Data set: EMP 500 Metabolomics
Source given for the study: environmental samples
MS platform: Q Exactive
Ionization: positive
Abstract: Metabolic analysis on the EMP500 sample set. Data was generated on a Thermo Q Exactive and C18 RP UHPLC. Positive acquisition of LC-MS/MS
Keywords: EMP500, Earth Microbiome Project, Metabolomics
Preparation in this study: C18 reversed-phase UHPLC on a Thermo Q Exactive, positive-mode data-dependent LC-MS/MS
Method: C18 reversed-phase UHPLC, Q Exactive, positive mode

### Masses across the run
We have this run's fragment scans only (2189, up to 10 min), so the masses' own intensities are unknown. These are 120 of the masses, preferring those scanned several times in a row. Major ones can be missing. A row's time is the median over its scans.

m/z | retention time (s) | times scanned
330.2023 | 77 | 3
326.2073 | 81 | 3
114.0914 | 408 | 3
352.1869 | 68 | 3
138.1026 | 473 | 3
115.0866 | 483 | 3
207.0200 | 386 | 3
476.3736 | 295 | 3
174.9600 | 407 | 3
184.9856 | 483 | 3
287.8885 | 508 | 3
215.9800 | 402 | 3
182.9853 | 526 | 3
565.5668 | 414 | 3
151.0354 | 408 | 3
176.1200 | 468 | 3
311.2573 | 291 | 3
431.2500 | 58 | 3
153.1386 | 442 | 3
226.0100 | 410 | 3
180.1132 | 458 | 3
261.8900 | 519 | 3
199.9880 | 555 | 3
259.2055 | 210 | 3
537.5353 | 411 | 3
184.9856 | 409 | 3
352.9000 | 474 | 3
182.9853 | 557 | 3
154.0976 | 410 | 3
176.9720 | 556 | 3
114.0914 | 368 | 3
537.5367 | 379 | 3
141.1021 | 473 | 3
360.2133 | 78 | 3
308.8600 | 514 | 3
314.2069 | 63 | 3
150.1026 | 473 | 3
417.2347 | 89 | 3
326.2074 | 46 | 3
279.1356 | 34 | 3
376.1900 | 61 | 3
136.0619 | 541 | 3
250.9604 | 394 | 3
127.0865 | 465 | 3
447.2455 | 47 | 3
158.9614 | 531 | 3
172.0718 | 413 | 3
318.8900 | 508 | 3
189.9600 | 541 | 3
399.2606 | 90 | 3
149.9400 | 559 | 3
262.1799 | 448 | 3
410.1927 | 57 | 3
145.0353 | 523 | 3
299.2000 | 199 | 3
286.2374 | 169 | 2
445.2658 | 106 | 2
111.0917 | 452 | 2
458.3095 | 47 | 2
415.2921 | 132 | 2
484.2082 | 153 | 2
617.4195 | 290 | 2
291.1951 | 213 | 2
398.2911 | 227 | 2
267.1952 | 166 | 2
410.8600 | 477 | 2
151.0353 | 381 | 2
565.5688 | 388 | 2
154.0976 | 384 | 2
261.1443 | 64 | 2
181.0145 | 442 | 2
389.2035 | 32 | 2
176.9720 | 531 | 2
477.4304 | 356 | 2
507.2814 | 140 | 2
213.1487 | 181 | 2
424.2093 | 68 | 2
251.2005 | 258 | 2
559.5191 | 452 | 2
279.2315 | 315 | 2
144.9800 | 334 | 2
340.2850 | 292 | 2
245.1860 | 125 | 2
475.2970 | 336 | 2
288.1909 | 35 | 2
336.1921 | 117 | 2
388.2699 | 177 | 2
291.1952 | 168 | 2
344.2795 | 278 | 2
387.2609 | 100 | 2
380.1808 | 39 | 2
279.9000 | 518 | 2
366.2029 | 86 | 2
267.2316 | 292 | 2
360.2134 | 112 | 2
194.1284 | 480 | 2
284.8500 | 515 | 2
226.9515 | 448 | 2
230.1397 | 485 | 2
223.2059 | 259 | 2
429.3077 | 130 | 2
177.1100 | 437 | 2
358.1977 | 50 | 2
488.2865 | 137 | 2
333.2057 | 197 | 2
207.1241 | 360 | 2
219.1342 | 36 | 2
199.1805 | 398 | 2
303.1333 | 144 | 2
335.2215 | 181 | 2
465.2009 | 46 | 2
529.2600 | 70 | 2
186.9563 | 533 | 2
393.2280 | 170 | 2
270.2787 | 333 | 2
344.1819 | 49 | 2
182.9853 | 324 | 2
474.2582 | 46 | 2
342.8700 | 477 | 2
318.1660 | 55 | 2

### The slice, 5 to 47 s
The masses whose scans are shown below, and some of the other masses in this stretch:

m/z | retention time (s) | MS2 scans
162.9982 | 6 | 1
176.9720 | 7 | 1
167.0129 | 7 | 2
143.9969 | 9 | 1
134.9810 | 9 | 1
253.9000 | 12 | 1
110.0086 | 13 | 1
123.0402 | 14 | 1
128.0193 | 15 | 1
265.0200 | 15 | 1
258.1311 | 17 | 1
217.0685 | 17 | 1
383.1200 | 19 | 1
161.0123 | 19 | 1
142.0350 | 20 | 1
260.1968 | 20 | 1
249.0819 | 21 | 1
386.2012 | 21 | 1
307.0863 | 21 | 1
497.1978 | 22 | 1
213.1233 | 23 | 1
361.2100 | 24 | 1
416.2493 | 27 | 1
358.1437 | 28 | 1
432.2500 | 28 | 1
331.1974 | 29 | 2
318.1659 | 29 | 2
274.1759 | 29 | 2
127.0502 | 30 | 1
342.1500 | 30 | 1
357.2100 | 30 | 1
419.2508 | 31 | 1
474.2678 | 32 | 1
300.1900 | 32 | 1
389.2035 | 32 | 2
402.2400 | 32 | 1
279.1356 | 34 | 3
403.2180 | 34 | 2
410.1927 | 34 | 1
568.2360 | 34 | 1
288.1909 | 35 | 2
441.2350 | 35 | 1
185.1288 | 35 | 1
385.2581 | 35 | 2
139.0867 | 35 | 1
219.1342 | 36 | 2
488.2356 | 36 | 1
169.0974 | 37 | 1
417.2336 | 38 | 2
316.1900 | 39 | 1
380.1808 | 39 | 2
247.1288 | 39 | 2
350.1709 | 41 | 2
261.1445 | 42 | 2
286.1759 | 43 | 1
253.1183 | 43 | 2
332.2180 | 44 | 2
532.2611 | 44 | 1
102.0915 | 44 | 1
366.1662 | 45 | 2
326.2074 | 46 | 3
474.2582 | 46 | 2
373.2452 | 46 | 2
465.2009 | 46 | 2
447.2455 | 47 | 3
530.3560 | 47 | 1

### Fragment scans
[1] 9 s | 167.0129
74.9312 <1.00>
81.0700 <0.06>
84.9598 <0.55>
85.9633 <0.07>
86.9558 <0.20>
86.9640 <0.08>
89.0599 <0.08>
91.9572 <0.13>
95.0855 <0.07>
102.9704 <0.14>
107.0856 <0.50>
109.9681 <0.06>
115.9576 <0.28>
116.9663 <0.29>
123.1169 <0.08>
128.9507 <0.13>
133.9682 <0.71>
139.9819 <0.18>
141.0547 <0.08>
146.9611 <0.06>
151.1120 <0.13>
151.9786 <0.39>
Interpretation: Reads as inorganic or metal-containing ion.

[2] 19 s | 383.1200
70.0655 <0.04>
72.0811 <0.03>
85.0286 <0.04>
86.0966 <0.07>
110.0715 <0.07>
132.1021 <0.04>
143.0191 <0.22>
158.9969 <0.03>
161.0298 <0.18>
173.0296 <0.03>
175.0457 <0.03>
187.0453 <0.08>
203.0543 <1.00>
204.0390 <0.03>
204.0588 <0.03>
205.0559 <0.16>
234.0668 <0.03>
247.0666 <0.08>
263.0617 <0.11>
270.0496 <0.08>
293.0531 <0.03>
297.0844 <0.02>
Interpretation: Formula candidates: C15H19N4O8+, score 0.27. Low-mass fragments fit 86.0966 C5H12N+.

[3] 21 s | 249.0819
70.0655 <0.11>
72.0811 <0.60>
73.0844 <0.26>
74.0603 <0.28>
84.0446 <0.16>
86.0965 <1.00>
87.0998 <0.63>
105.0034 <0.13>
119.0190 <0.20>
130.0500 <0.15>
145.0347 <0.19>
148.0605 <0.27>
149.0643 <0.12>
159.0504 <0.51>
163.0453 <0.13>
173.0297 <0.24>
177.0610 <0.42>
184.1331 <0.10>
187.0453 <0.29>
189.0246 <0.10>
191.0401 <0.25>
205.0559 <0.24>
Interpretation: Low-mass fragments fit 84.0446 C4H6NO+, 70.0655 C4H8N+. Commonly read as 84.0446 (glutamate or glutamine fragment), though other structures fit.

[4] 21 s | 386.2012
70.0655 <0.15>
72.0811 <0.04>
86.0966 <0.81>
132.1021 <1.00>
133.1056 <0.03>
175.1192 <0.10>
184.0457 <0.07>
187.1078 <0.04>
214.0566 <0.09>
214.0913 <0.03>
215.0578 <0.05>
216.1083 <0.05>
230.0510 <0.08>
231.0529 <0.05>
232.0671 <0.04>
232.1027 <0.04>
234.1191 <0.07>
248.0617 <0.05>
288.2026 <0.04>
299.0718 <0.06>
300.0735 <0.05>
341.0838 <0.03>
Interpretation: Low-mass fragments fit 86.0966 C5H12N+, 70.0655 C4H8N+. Commonly read as 86.0966 (leucine or isoleucine immonium), though other structures fit.

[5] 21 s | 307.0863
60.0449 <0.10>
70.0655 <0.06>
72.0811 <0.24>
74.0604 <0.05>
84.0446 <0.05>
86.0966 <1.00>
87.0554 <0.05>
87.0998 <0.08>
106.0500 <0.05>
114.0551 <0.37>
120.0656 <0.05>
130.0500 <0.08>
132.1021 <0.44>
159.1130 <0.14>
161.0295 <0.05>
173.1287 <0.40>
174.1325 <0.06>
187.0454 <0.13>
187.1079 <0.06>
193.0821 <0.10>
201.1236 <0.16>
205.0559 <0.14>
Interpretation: Low-mass fragments fit 114.0551 C5H8NO2+, 86.0966 C5H12N+, 84.0446 C4H6NO+, 74.0604 C3H8NO+, 72.0811 C4H10N+, 70.0655 C4H8N+, 60.0449 C2H6NO+. Commonly read as 86.0966 (leucine or isoleucine immonium), though other structures fit.

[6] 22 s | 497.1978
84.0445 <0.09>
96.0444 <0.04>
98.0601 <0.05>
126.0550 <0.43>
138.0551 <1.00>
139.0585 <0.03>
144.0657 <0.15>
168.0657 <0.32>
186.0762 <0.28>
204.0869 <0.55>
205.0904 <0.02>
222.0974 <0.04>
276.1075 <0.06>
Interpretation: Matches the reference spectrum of (NAG)(NAM)-None. Formula C19H32N2O13, ion [M+H]+, structure CC(=O)NC1C(OC2C(CO)OC(O)C(NC(C)=O)C2OC(C)C(=O)O)OC(CO)C(O)C1O.
Peak formulas, by exact mass:
276.1075 C11H18NO7+ (piece *C1C(CO)OC(O)C(NC(C)=O)C1OC(C)C(=O)O)
204.0869 C8H14NO5+ HexNAc oxonium
186.0762 C8H12NO4+
168.0657 C8H10NO3+
144.0657 C6H10NO3+
138.0551 C7H8NO2+
126.0550 C6H8NO2+
98.0601 C5H8NO+
84.0445 C4H6NO+

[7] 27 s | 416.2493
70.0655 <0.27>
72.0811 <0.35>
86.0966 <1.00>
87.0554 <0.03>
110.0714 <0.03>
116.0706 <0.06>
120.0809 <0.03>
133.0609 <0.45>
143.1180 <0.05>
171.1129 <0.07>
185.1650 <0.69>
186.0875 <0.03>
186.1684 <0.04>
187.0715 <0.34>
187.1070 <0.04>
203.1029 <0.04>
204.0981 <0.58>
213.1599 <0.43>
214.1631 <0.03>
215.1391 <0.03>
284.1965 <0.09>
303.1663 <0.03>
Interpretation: Likely formula C18H33N5O6 ([M+H]+, ion C18H34N5O6+). Class: Polypeptides.
Peak formulas, by exact mass:
284.1965 C14H26N3O3+
213.1599 C11H21N2O2+
204.0981 C7H14N3O4+
187.0715 C7H11N2O4+
185.1650 C10H21N2O+
171.1129 C8H15N2O2+
143.1180 C7H15N2O+
133.0609 C4H9N2O3+
116.0706 C5H10NO2+
86.0966 C5H12N+
72.0811 C4H10N+
70.0655 C4H8N+

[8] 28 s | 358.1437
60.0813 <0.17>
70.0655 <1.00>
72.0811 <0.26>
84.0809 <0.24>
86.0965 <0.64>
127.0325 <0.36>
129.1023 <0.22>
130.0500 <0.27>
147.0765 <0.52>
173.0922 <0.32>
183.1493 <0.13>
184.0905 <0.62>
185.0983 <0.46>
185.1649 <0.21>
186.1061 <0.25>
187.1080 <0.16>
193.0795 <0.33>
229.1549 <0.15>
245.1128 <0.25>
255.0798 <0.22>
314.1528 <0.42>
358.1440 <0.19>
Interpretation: Formula candidates: C15H24N3O5S+, score 0.09. Neutral losses: CO2 to 314.1528. Low-mass fragments fit 147.0765 C5H11N2O3+, 130.0500 C5H8NO3+, 86.0965 C5H12N+, 84.0809 C5H10N+, 72.0811 C4H10N+, 70.0655 C4H8N+, 60.0813 C3H10N+. Commonly read as 86.0965 (leucine or isoleucine immonium), 84.0809 (lysine or pipecolate immonium), 70.0655 (proline immonium), though other structures fit.

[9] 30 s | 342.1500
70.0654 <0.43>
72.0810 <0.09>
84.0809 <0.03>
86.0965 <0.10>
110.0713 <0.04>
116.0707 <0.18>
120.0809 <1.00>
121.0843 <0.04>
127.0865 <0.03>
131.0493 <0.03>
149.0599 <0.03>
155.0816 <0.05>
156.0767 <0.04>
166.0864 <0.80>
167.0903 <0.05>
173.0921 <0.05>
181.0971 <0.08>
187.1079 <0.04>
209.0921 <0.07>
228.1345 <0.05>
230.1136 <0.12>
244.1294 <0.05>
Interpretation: Formula candidates: C11H24N3O9+, score 0.13. Low-mass fragments fit 120.0809 C8H10N+, 116.0707 C5H10NO2+, 86.0965 C5H12N+, 72.0810 C4H10N+, 70.0654 C4H8N+. Commonly read as 120.0809 (phenylalanine immonium), 70.0654 (proline immonium), though other structures fit.

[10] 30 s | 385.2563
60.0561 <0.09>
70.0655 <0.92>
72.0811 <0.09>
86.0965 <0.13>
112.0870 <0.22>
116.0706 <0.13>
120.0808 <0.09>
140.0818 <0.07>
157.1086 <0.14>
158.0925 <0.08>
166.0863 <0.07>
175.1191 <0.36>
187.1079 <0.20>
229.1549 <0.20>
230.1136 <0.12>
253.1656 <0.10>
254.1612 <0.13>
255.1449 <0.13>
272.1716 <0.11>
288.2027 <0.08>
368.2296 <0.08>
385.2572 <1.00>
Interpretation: Likely formula C17H32N6O4 ([M+H]+, ion C17H33N6O4+).
Peak formulas, by exact mass:
385.2572 precursor
368.2296 C17H30N5O4+ (loss of NH3)
288.2027 C12H26N5O3+ (loss of C5H7NO)
272.1716 C11H22N5O3+
255.1449 C11H19N4O3+
254.1612 C11H20N5O2+
253.1656 C12H21N4O2+
230.1136 C9H16N3O4+
229.1549 C11H21N2O3+
187.1079 C8H15N2O3+
175.1191 C6H15N4O2+
166.0863 C9H12NO2+
158.0925 C6H12N3O2+
157.1086 C6H13N4O+
140.0818 C6H10N3O+
120.0808 C8H10N+
116.0706 C5H10NO2+
112.0870 C5H10N3+
86.0965 C5H12N+
72.0811 C4H10N+
70.0655 C4H8N+
Chance of each structure for C17H32N6O4 [M+H]+:
leucylprolylarginine, CC(C)CC(N)C(=O)N1CCCC1C(=O)NC(CCCN=C(N)N)C(=O)O, p=18%
Ile-Pro-Arg, CCC(C)C(N)C(=O)N1CCCC1C(=O)NC(CCCN=C(N)N)C(=O)O, p=12%
not listed, p=70%

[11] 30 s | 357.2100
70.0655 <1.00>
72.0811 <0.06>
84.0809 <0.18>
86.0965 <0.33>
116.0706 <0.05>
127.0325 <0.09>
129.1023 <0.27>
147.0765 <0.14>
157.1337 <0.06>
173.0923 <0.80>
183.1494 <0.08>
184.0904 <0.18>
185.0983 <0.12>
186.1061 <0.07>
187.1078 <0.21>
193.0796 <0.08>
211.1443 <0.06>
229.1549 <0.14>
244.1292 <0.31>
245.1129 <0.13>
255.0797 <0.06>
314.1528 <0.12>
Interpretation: Best ion formula, uncertain: C16H29N4O5+.
Peak formulas, by exact mass:
245.1129 C10H17N2O5+
244.1292 C10H18N3O4+
229.1549 C11H21N2O3+
211.1443 C11H19N2O2+
187.1078 C8H15N2O3+
183.1494 C10H19N2O+
173.0923 C7H13N2O3+
157.1337 C8H17N2O+
147.0765 C5H11N2O3+
129.1023 C6H13N2O+
116.0706 C5H10NO2+
86.0965 C5H12N+
84.0809 C5H10N+
72.0811 C4H10N+
70.0655 C4H8N+

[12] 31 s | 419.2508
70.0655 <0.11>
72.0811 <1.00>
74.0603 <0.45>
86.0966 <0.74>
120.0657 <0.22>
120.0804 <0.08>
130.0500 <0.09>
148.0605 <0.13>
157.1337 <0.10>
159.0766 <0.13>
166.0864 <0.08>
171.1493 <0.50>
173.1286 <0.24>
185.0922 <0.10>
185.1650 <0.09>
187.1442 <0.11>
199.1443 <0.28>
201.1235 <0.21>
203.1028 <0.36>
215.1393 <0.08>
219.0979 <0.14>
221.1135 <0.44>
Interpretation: Likely formula C18H34N4O7 ([M+H]+, ion C18H35N4O7+).
Peak formulas, by exact mass:
221.1135 C8H17N2O5+
219.0979 C8H15N2O5+
215.1393 C10H19N2O3+
203.1028 C8H15N2O4+
201.1235 C9H17N2O3+
199.1443 C10H19N2O2+
187.1442 C9H19N2O2+
185.1650 C10H21N2O+
185.0922 C8H13N2O3+
173.1286 C8H17N2O2+
171.1493 C9H19N2O+
166.0864 C9H12NO2+
159.0766 C6H11N2O3+
157.1337 C8H17N2O+
148.0605 C5H10NO4+
130.0500 C5H8NO3+
120.0804 C8H10N+
120.0657 C4H10NO3+
86.0966 C5H12N+
74.0603 C3H8NO+
72.0811 C4H10N+
70.0655 C4H8N+

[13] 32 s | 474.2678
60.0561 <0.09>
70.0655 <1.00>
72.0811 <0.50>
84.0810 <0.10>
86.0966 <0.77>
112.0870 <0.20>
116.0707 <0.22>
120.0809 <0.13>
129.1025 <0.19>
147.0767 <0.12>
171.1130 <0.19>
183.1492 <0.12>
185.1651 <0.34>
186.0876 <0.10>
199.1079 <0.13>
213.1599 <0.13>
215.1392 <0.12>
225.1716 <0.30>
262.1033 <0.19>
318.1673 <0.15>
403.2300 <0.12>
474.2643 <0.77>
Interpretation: Low-mass fragments fit 120.0809 C8H10N+, 116.0707 C5H10NO2+, 86.0966 C5H12N+, 84.0810 C5H10N+, 72.0811 C4H10N+, 70.0655 C4H8N+. Commonly read as 86.0966 (leucine or isoleucine immonium), 70.0655 (proline immonium), though other structures fit.

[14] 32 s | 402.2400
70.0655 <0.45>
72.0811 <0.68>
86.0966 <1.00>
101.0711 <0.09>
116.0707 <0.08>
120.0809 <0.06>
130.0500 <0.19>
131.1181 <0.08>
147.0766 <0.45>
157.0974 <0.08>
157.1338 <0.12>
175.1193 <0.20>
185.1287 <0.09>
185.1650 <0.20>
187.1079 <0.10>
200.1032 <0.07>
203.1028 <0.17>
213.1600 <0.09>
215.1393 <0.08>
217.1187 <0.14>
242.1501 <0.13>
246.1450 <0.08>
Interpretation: Low-mass fragments fit 147.0766 C5H11N2O3+, 130.0500 C5H8NO3+, 120.0809 C8H10N+, 116.0707 C5H10NO2+, 101.0711 C4H9N2O+, 86.0966 C5H12N+, 72.0811 C4H10N+, 70.0655 C4H8N+. Commonly read as 86.0966 (leucine or isoleucine immonium), 70.0655 (proline immonium), though other structures fit.

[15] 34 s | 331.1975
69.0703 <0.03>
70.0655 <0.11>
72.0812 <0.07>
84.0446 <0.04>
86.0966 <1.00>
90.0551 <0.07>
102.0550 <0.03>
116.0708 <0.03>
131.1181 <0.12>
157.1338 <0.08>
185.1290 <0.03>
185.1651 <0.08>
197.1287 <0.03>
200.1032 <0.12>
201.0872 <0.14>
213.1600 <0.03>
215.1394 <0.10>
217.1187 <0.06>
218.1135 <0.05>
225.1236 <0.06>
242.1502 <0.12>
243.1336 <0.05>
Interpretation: Tentatively Leu-Gln-Ala, CC(C)CC(N)C(=O)NC(CCC(N)=O)C(=O)NC(C)C(=O)O or a related isomer (C14H26N4O5, [M+H]+).
Peak formulas, by exact mass:
243.1336 C11H19N2O4+ (loss of C3H8N2O)
242.1502 C11H20N3O3+ (loss of C3H7NO2)
225.1236 C11H17N2O3+
218.1135 C8H16N3O4+
217.1187 C9H17N2O4+
215.1394 C10H19N2O3+
201.0872 C8H13N2O4+
200.1032 C8H14N3O3+
185.1651 C10H21N2O+
157.1338 C8H17N2O+
131.1181 C6H15N2O+
90.0551 C3H8NO2+
86.0966 C5H12N+
72.0812 C4H10N+
70.0655 C4H8N+

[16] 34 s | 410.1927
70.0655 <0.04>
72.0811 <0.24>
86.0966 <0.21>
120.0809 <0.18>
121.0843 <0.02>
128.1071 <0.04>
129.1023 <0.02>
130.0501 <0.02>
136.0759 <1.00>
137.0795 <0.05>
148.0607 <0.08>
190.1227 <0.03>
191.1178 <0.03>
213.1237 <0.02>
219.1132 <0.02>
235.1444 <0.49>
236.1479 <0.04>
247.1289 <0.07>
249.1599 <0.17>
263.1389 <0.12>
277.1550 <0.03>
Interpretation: Likely formula C19H27N3O7 ([M+H]+, ion C19H28N3O7+). Class: Polypeptides.
Peak formulas, by exact mass:
263.1389 C14H19N2O3+
249.1599 C14H21N2O2+
247.1289 C10H19N2O5+
235.1444 C13H19N2O2+
148.0607 C5H10NO4+
136.0759 C8H10NO+
128.1071 C7H14NO+
120.0809 C8H10N+
86.0966 C5H12N+
72.0811 C4H10N+
70.0655 C4H8N+
Chance of each structure for C19H27N3O7 [M+H]+:
Val-Tyr-Glu, CC(C)C(N)C(=O)NC(Cc1ccc(O)cc1)C(=O)NC(CCC(=O)O)C(=O)O, p=14%
Tyr-Val-Glu, CC(C)C(NC(=O)C(N)Cc1ccc(O)cc1)C(=O)NC(CCC(=O)O)C(=O)O, p=3%
not listed, p=83%

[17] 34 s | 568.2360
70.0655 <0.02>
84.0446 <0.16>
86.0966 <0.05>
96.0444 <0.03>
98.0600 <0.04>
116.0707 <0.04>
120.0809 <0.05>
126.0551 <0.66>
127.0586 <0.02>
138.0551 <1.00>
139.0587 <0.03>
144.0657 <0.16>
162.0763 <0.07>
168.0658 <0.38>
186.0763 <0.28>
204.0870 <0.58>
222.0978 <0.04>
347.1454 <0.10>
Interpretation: Likely formula C22H37N3O14 ([M+H]+, ion C22H38N3O14+). Class: Organooxygen compounds.
Peak formulas, by exact mass:
347.1454 C14H23N2O8+
204.0870 C8H14NO5+
186.0763 C8H12NO4+
168.0658 C8H10NO3+
162.0763 C6H12NO4+
144.0657 C6H10NO3+
138.0551 C7H8NO2+
126.0551 C6H8NO2+
120.0809 C8H10N+
116.0707 C5H10NO2+
98.0600 C5H8NO+
86.0966 C5H12N+
84.0446 C4H6NO+
Chance of each structure for C22H37N3O14 [M+H]+:
(NAG)(NAM)-A, CC(=O)NC1C(OC2C(CO)OC(O)C(NC(C)=O)C2OC(C)C(=O)NC(C)C(=O)O)OC(CO)C(O)C1O, p=11%
CC(=O)NC1C(O)OC(CO)C(OC2OC(CO)C(O)C(OC(C)C(=O)NC(C)C(=O)O)C2NC(C)=O)C1O (in silico), p=5%
not listed, p=84%

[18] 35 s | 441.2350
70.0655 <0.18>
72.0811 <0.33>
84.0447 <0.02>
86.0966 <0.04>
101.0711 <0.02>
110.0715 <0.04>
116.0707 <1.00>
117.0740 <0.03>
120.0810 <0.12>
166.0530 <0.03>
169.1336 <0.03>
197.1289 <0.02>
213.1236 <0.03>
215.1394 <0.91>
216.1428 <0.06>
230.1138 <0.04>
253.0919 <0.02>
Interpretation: Comes out with scan 12, and together they fit one molecule, C18H34N4O7, as [M+H]+ there and [M+Na]+ here. Going by this scan only: Likely formula C20H32N4O7 ([M+H]+, ion C20H33N4O7+).
Peak formulas, by exact mass:
215.1394 C10H19N2O3+
120.0810 C8H10N+
116.0707 C5H10NO2+
86.0966 C5H12N+
72.0811 C4H10N+
70.0655 C4H8N+

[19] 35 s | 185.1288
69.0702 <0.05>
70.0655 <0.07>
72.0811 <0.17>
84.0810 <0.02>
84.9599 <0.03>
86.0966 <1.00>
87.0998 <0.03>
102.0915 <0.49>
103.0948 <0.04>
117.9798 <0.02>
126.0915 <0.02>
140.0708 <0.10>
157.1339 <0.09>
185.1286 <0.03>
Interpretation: Ion formula C9H17N2O2+; adduct and structure open.
Peak formulas, by exact mass:
185.1286 precursor
157.1339 C8H17N2O+ (loss of CO)
140.0708 C7H10NO2+ (loss of C2H7N)
102.0915 C5H12NO+ (loss of C4H5NO)
86.0966 C5H12N+ (loss of C4H5NO2)
72.0811 C4H10N+
70.0655 C4H8N+
69.0702 C5H9+

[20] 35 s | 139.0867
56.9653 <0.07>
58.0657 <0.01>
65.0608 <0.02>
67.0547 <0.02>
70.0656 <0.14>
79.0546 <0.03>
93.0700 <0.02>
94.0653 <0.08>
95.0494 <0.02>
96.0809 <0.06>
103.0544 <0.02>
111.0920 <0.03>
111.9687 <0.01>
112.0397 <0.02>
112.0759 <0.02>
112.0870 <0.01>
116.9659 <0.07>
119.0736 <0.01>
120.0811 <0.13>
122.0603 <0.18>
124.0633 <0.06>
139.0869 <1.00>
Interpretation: Likely formula C7H10N2O ([M+H]+, ion C7H11N2O+).
Peak formulas, by exact mass:
139.0869 precursor
122.0603 C7H8NO+ (loss of NH3)
112.0759 C6H10NO+ (loss of HCN)
111.0920 C6H11N2+ (loss of CO)
96.0809 C6H10N+ (loss of HNCO)
95.0494 C6H7O+ (loss of CH4N2)
94.0653 C6H8N+ (loss of CH3NO)
79.0546 C6H7+ (loss of CH4N2O)
70.0656 C4H8N+ (loss of C3H3NO)
67.0547 C5H7+ (loss of C2H4N2O)
58.0657 C3H8N+ (loss of C4H3NO)
Chance of each structure for C7H10N2O [M+H]+:
Pyracrimycin A, NC(=O)C=CC1=NCCC1, p=14%
6,6-dimethyl-1H-1,3-diazepin-7-one, CC1(C)C=CN=CNC1=O, p=3%
not listed, p=83%

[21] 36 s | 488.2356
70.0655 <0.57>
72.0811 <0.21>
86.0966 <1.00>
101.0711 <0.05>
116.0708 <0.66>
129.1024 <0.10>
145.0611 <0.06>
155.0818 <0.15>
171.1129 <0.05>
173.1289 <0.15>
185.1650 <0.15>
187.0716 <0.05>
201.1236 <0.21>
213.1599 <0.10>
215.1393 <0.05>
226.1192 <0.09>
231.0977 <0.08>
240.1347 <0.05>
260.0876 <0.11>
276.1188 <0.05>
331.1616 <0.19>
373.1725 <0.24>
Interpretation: Likely formula C20H33N5O9 ([M+H]+, ion C20H34N5O9+).
Peak formulas, by exact mass:
373.1725 C15H25N4O7+
331.1616 C13H23N4O6+
276.1188 C10H18N3O6+
260.0876 C9H14N3O6+
240.1347 C11H18N3O3+
231.0977 C9H15N2O5+
226.1192 C10H16N3O3+
215.1393 C10H19N2O3+
213.1599 C11H21N2O2+
201.1236 C9H17N2O3+
187.0716 C7H11N2O4+
185.1650 C10H21N2O+
173.1289 C8H17N2O2+
171.1129 C8H15N2O2+
155.0818 C7H11N2O2+
145.0611 C5H9N2O3+
129.1024 C6H13N2O+
116.0708 C5H10NO2+
101.0711 C4H9N2O+
86.0966 C5H12N+
72.0811 C4H10N+
70.0655 C4H8N+
Chance of each structure for C20H33N5O9 [M+H]+:
Ac-SDKP, CC(=O)NC(CO)C(=O)NC(CC(=O)O)C(=O)NC(CCCCN)C(=O)N1CCCC1C(=O)O, p=25%
CC(C)CC(NC(=O)C(CC(=O)O)NC(=O)CNC(=O)C(N)CO)C(=O)N1CCCC1C(=O)O (in silico), p=4%
CC(C)CC(NC(=O)C(N)CO)C(=O)NCC(=O)NC(CC(=O)O)C(=O)N1CCCC1C(=O)O (in silico), p=3%
not listed, p=68%

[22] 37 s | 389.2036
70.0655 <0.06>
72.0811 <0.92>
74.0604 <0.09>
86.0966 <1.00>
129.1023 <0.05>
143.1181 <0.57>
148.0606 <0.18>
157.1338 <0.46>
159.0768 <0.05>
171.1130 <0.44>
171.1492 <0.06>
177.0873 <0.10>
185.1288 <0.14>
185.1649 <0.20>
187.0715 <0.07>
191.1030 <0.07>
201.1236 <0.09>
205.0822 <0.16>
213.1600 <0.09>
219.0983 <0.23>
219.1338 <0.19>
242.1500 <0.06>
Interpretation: Likely formula C16H28N4O7 ([M+H]+, ion C16H29N4O7+).
Peak formulas, by exact mass:
242.1500 C11H20N3O3+
219.1338 C9H19N2O4+
219.0983 C8H15N2O5+
213.1600 C11H21N2O2+
205.0822 C7H13N2O5+
201.1236 C9H17N2O3+
191.1030 C7H15N2O4+
187.0715 C7H11N2O4+
185.1649 C10H21N2O+
185.1288 C9H17N2O2+
177.0873 C6H13N2O4+
171.1492 C9H19N2O+
171.1130 C8H15N2O2+
159.0768 C6H11N2O3+
157.1338 C8H17N2O+
148.0606 C5H10NO4+
143.1181 C7H15N2O+
129.1023 C6H13N2O+
86.0966 C5H12N+
74.0604 C3H8NO+
72.0811 C4H10N+
70.0655 C4H8N+

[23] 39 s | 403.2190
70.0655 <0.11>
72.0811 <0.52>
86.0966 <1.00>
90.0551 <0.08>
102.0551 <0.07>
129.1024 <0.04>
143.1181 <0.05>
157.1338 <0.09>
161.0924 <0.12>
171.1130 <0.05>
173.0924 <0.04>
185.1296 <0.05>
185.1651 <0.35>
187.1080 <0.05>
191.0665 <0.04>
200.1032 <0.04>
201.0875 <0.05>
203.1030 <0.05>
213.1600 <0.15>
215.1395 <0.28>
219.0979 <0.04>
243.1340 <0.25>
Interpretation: Best ion formula, uncertain: C17H31N4O7+.
Peak formulas, by exact mass:
243.1340 C11H19N2O4+
215.1395 C10H19N2O3+
213.1600 C11H21N2O2+
203.1030 C8H15N2O4+
201.0875 C8H13N2O4+
200.1032 C8H14N3O3+
187.1080 C8H15N2O3+
185.1651 C10H21N2O+
185.1296 C9H17N2O2+
173.0924 C7H13N2O3+
171.1130 C8H15N2O2+
161.0924 C6H13N2O3+
157.1338 C8H17N2O+
143.1181 C7H15N2O+
129.1024 C6H13N2O+
102.0551 C4H8NO2+
90.0551 C3H8NO2+
86.0966 C5H12N+
72.0811 C4H10N+
70.0655 C4H8N+

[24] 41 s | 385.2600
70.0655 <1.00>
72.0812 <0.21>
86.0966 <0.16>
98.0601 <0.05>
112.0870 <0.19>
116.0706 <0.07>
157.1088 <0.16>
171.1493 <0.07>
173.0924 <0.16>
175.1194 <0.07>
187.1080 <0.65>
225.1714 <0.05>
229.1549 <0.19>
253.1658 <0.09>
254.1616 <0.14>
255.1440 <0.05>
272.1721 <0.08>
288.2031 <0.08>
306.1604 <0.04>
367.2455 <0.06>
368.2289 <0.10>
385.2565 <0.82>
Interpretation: Low-mass fragments fit 116.0706 C5H10NO2+, 86.0966 C5H12N+, 72.0812 C4H10N+, 70.0655 C4H8N+. Commonly read as 86.0966 (leucine or isoleucine immonium), 70.0655 (proline immonium), though other structures fit.

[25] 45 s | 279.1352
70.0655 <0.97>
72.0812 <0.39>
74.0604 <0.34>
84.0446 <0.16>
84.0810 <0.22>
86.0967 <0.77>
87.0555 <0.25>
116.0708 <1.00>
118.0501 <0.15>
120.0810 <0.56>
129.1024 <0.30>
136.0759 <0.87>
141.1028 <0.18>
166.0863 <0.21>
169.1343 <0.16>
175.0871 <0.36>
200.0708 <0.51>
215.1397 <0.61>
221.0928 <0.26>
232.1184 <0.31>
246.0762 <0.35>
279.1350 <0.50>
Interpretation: Best ion formula, uncertain: C14H19N2O4+. This scan alone may not settle the call.
Peak formulas, by exact mass:
279.1350 precursor
221.0928 C11H13N2O3+ (loss of C3H6O)
200.0708 C12H10NO2+
175.0871 C10H11N2O+
166.0863 C9H12NO2+
141.1028 C7H13N2O+
136.0759 C8H10NO+
129.1024 C6H13N2O+
120.0810 C8H10N+
118.0501 C4H8NO3+
116.0708 C5H10NO2+
87.0555 C3H7N2O+
86.0967 C5H12N+
84.0810 C5H10N+
84.0446 C4H6NO+
74.0604 C3H8NO+
72.0812 C4H10N+
70.0655 C4H8N+
Chance of each structure for C14H18N2O4 [M+H]+:
NC(Cc1ccccc1)C(=O)N1CC(O)CC1C(=O)O, p=25%
not listed, p=75%

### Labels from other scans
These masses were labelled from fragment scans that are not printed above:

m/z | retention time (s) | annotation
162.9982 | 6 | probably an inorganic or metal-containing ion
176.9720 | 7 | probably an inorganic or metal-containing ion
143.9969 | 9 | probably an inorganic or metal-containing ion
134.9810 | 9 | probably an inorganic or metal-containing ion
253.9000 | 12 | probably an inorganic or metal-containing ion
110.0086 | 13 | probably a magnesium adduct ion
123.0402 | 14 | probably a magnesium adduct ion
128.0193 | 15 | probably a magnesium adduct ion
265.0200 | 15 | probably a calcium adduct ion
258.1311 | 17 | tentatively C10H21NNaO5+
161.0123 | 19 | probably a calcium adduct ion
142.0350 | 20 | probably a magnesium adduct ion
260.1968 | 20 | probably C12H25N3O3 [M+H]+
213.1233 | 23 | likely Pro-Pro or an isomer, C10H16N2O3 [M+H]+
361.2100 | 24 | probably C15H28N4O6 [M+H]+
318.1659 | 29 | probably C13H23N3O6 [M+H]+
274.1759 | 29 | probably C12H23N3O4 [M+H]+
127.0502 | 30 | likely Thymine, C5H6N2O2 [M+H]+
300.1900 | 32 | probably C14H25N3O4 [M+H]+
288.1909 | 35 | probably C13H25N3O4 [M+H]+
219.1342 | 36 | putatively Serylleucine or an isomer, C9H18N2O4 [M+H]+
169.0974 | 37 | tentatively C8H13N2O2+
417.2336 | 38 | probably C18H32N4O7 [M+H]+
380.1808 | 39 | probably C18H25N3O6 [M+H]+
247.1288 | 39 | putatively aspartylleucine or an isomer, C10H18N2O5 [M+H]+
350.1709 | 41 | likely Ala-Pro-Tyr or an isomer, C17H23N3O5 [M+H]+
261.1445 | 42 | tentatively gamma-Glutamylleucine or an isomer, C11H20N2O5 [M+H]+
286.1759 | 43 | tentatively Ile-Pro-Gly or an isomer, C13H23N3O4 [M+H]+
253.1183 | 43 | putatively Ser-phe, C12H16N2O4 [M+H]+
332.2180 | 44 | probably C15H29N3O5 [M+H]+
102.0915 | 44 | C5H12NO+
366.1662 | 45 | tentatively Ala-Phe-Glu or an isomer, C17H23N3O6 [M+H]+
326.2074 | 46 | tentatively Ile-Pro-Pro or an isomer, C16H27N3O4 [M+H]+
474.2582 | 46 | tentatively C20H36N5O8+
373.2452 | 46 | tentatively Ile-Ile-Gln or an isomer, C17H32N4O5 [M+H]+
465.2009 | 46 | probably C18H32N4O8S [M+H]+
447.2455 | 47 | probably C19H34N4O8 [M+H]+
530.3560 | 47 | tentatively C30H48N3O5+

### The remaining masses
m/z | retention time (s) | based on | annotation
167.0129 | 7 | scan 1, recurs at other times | probably an inorganic or metal-containing ion (perhaps background, or a peak's tail)
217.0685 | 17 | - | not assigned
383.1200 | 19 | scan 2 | not assigned
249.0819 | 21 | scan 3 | not assigned
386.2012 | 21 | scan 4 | not assigned
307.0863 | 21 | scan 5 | not assigned
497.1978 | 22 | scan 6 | putatively (NAG)(NAM)-None, C19H32N2O13 [M+H]+
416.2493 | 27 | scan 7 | probably C18H33N5O6 [M+H]+
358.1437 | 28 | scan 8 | not assigned
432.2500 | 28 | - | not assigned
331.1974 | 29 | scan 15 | tentatively Leu-Gln-Ala or an isomer, C14H26N4O5 [M+H]+
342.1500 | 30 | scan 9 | not assigned
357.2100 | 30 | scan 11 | tentatively C16H29N4O5+
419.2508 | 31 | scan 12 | probably C18H34N4O7 [M+H]+
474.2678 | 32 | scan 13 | not assigned
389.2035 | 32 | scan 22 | probably C16H28N4O7 [M+H]+
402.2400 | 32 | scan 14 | not assigned
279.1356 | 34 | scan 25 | tentatively C14H19N2O4+
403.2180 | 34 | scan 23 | tentatively C17H31N4O7+
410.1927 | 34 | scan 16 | probably C19H27N3O7 [M+H]+
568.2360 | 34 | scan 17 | probably C22H37N3O14 [M+H]+
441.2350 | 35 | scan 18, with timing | probably C20H32N4O7 [M+H]+, though it may just be [M+Na]+ of the molecule that gives 419.2508 (C18H34N4O7)
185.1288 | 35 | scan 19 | C9H17N2O2+
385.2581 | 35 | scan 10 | probably C17H32N6O4 [M+H]+
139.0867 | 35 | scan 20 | probably C7H10N2O [M+H]+
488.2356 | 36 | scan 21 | probably C20H33N5O9 [M+H]+
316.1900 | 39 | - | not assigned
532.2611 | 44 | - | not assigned